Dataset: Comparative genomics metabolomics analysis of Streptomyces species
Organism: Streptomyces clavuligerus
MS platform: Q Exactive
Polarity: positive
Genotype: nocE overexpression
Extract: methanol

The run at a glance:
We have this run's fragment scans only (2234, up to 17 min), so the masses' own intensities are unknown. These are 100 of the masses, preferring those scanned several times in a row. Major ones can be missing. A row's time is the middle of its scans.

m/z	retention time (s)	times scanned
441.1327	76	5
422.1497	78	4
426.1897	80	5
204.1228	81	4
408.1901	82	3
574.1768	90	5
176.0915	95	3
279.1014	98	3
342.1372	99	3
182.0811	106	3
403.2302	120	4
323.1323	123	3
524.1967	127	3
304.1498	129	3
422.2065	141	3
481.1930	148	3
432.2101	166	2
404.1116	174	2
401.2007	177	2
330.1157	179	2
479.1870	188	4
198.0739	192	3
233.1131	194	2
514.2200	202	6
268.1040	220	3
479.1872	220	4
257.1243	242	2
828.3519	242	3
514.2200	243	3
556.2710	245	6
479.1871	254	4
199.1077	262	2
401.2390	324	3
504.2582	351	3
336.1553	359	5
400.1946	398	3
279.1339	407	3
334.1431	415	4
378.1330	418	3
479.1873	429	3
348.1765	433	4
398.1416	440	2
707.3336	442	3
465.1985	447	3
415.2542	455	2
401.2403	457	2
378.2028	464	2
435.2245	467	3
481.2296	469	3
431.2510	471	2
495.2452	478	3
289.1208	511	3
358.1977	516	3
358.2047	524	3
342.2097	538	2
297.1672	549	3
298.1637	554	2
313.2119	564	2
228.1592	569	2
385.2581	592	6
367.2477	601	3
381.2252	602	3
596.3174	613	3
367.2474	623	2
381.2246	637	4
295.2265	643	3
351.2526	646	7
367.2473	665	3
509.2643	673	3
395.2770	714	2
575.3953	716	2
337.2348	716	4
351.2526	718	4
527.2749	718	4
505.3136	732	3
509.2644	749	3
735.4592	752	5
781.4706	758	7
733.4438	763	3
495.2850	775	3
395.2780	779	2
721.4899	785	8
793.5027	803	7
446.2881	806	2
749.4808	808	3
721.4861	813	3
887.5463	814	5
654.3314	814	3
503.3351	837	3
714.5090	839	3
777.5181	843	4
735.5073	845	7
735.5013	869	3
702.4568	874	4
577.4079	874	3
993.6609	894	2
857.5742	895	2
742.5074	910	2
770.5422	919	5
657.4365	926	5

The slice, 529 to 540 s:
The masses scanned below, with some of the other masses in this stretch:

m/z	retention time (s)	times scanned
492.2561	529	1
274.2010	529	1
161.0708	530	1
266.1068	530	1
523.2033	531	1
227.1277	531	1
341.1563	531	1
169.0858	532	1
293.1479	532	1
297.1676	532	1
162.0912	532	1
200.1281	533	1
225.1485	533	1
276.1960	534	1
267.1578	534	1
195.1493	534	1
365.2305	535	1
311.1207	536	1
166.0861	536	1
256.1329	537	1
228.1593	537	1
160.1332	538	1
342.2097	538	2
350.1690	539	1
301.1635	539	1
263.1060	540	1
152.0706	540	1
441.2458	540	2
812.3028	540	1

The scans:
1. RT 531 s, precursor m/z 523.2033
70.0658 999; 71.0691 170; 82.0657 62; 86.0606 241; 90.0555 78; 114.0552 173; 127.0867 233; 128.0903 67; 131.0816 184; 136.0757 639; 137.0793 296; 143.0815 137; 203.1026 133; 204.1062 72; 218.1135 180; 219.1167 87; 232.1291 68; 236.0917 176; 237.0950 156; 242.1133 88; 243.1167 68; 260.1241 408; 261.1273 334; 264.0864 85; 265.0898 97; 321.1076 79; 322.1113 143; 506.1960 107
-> C23H31N4O10+; most likely C23H30N4O10 as [M+H]+. No structure assigned.
Candidates for C23H30N4O10 [M+H]+, with the chance of each:
  O=C(O)CCC(=O)NC(Cc1ccc(O)cc1)C(=O)NCC(=O)N1CCCC1C(=O)NC(CO)C(=O)O (in silico): 0.18
  none of these: 0.82

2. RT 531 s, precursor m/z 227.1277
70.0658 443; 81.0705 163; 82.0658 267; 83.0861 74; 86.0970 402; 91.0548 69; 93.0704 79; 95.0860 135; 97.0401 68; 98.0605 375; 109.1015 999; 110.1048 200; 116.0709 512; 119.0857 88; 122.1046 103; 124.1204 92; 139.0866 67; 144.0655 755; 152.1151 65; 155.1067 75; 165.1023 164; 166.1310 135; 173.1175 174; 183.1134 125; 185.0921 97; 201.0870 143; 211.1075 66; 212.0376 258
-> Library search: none. No confident formula. Neutral losses: C5H8O4 to 95.0860, C6H10O4 to 81.0705. Fragments with one fitting formula: 173.1175 C9H17O3+, 109.1015 C8H13+, 86.0970 C5H12N+, 82.0658 C5H8N+, 70.0658 C4H8N+.

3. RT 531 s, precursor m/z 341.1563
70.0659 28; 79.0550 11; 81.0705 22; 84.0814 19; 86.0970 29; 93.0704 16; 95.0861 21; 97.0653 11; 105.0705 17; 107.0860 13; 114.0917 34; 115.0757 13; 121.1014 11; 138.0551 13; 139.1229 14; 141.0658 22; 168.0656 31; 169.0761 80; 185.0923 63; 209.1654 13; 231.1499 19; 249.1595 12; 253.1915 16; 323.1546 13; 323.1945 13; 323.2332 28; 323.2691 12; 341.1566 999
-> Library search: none. Tentative formulas, best first: C13H21N6O5+, score 0.11. Fragments with one fitting formula: 141.0658 C6H9N2O2+, 114.0917 C6H12NO+, 95.0861 C7H11+, 86.0970 C5H12N+, 81.0705 C6H9+.

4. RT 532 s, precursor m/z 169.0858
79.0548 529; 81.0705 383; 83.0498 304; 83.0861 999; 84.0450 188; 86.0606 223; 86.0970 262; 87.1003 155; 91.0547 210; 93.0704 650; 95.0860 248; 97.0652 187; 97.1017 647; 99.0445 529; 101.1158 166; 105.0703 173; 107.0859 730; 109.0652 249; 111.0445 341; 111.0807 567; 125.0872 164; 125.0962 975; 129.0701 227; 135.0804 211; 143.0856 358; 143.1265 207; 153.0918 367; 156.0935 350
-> Formula C9H12O3 ([M+H]+), rings plus double bonds: 4. No structure assigned.

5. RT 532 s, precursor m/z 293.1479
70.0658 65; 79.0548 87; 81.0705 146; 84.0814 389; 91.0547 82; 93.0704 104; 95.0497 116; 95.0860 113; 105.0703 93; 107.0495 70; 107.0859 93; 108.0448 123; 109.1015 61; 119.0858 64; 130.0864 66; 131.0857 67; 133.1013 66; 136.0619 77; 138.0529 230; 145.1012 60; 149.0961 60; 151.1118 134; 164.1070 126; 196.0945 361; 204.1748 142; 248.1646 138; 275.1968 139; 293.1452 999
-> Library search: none. No confident formula. Fragments with one fitting formula: 164.1070 C10H14NO+, 151.1118 C10H15O+, 108.0448 C6H6NO+, 84.0814 C5H10N+, 81.0705 C6H9+.

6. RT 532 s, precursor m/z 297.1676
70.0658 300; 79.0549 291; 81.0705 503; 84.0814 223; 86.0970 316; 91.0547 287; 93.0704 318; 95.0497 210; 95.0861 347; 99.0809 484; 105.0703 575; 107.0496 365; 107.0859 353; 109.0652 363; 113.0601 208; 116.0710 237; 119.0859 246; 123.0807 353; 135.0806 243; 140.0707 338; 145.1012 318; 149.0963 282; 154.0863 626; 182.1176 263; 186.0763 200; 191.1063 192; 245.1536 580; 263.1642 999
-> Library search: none. No confident formula. Fragments with one fitting formula: 107.0859 C8H11+, 105.0703 C8H9+, 99.0809 C6H11O+, 95.0861 C7H11+, 81.0705 C6H9+.

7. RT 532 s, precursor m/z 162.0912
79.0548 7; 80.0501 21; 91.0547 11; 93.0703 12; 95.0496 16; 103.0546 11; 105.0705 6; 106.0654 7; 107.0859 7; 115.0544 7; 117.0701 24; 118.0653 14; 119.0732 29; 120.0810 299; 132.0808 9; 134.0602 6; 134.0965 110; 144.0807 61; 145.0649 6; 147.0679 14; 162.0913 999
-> Composition C10H12NO+; not identified further.

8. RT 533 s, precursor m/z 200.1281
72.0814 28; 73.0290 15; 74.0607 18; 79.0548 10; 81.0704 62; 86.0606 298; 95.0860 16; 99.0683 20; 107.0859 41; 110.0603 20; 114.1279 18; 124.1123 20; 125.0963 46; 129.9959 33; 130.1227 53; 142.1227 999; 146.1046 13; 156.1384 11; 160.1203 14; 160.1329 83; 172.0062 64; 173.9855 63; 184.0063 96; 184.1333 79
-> Composition C10H18NO3+; not identified further.

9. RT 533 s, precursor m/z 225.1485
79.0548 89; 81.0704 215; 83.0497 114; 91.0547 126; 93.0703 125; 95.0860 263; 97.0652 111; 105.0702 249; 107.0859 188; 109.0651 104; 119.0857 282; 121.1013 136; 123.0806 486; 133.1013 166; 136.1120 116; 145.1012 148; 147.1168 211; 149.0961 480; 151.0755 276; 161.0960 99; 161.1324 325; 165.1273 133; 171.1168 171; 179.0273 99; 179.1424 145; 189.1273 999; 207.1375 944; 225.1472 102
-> C13H21O3+; most likely C13H20O3 as [M+H]+. No structure assigned.

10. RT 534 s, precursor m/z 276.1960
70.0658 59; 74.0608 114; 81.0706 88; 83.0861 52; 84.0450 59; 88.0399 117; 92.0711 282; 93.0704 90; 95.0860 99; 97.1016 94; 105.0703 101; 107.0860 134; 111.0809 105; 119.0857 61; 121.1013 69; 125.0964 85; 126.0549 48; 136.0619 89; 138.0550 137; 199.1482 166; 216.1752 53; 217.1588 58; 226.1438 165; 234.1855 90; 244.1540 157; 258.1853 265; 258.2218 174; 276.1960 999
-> Composition C17H26NO2+; not identified further.

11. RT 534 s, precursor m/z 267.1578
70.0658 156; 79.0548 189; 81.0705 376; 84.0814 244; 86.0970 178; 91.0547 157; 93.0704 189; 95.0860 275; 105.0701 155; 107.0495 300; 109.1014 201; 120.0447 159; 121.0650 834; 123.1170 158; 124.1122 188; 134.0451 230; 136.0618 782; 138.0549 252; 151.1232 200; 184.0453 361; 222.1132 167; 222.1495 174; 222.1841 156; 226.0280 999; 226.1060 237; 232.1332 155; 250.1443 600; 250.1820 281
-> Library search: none. No confident formula. Fragments with one fitting formula: 136.0618 C5H6N5+, 121.0650 C8H9O+, 107.0495 C7H7O+, 95.0860 C7H11+, 81.0705 C6H9+.

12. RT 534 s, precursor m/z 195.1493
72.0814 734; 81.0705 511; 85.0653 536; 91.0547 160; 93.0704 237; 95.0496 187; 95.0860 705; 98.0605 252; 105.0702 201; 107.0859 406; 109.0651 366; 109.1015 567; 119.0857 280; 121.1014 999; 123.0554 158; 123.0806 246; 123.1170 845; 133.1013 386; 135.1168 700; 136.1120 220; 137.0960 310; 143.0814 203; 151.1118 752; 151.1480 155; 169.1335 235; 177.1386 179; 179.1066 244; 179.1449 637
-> Ion formula probably C11H19N2O+. A better scan would help confirm this.

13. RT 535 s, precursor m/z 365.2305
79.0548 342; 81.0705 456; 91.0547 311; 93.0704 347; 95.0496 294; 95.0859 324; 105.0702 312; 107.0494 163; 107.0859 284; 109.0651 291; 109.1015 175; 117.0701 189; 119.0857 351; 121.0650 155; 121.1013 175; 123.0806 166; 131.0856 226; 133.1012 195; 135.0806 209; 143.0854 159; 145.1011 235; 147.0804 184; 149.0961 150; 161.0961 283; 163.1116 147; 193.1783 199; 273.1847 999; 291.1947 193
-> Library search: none. No confident formula. Fragments with one fitting formula: 119.0857 C9H11+, 95.0859 C7H11+, 93.0704 C7H9+, 81.0705 C6H9+, 79.0548 C6H7+.

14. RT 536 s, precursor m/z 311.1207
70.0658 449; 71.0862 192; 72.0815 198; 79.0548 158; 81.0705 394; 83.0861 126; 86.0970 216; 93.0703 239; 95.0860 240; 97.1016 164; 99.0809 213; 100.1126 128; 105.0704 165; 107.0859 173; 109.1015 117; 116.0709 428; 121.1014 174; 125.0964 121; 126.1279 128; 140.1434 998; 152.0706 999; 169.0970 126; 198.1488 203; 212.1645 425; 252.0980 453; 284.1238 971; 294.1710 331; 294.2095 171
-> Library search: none. No confident formula. Fragments with one fitting formula: 152.0706 C8H10NO2+, 116.0709 C5H10NO2+, 95.0860 C7H11+, 81.0705 C6H9+, 70.0658 C4H8N+.

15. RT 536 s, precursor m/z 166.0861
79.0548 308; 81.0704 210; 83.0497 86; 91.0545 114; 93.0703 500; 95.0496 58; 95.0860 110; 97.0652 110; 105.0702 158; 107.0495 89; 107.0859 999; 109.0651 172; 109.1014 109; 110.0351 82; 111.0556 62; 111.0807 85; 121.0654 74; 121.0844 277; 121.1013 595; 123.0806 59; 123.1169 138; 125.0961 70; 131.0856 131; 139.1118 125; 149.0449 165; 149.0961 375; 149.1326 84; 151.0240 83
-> Composition C9H12NO2+; not identified further.

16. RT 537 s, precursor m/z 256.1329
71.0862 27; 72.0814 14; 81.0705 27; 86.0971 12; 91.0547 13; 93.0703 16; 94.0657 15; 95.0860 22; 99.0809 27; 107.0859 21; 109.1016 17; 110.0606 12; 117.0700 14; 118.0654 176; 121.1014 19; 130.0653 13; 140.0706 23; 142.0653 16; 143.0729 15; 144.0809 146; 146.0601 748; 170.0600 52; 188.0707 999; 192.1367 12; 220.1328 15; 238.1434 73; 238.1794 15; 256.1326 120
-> Composition C16H18NO2+; not identified further.

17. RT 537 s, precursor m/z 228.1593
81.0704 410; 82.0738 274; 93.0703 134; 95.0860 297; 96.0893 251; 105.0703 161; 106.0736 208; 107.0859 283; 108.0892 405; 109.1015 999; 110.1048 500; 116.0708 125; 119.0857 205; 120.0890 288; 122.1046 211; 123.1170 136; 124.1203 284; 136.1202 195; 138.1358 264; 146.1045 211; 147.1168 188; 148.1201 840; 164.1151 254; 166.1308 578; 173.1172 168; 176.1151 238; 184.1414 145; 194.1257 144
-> Composition C12H22NO3+; not identified further. Much of the strong signal is not assigned to this ion.

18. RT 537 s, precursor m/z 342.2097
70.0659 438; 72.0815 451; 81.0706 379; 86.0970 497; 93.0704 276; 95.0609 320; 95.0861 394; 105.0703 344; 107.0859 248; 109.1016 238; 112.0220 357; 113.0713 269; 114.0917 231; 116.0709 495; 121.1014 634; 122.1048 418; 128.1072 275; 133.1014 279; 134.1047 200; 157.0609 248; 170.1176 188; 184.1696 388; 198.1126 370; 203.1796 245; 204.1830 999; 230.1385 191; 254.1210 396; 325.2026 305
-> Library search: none. No confident formula. Fragments with one fitting formula: 121.1014 C9H13+, 116.0709 C5H10NO2+, 86.0970 C5H12N+, 72.0815 C4H10N+, 70.0659 C4H8N+.

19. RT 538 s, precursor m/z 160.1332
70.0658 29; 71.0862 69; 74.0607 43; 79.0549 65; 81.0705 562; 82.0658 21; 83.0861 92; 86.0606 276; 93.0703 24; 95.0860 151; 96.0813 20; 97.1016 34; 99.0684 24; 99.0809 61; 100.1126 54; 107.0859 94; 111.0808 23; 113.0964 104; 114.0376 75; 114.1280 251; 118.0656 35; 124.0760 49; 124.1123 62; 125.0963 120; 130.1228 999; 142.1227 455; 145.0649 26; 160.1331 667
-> Composition C8H18NO2+; not identified further.

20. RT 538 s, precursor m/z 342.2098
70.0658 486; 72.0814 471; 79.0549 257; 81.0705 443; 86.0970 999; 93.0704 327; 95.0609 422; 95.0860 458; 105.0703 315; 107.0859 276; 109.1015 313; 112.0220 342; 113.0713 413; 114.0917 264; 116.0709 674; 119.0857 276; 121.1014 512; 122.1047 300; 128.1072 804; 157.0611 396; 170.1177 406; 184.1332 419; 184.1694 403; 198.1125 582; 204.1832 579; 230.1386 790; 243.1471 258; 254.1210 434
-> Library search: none. No confident formula. Fragments with one fitting formula: 128.1072 C7H14NO+, 121.1014 C9H13+, 116.0709 C5H10NO2+, 86.0970 C5H12N+, 70.0658 C4H8N+.

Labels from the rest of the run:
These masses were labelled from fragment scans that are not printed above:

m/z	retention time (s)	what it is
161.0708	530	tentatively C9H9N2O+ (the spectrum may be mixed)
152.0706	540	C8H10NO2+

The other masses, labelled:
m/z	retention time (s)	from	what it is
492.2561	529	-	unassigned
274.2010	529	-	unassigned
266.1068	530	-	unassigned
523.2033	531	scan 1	probably C23H30N4O10 [M+H]+
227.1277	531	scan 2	unassigned
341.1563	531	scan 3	unassigned
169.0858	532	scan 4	probably C9H12O3 [M+H]+
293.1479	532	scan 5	unassigned
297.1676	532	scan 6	unassigned
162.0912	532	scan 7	C10H12NO+
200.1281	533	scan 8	C10H18NO3+
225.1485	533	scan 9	probably C13H20O3 [M+H]+
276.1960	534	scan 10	C17H26NO2+
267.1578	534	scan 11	unassigned
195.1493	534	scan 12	tentatively C11H19N2O+
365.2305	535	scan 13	unassigned
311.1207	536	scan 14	unassigned
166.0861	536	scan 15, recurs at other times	C9H12NO2+ (perhaps background, or a peak's tail)
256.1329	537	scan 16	C16H18NO2+
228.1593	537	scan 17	probably C12H22NO3+ (the spectrum may be mixed)
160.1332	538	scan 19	C8H18NO2+
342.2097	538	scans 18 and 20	unassigned
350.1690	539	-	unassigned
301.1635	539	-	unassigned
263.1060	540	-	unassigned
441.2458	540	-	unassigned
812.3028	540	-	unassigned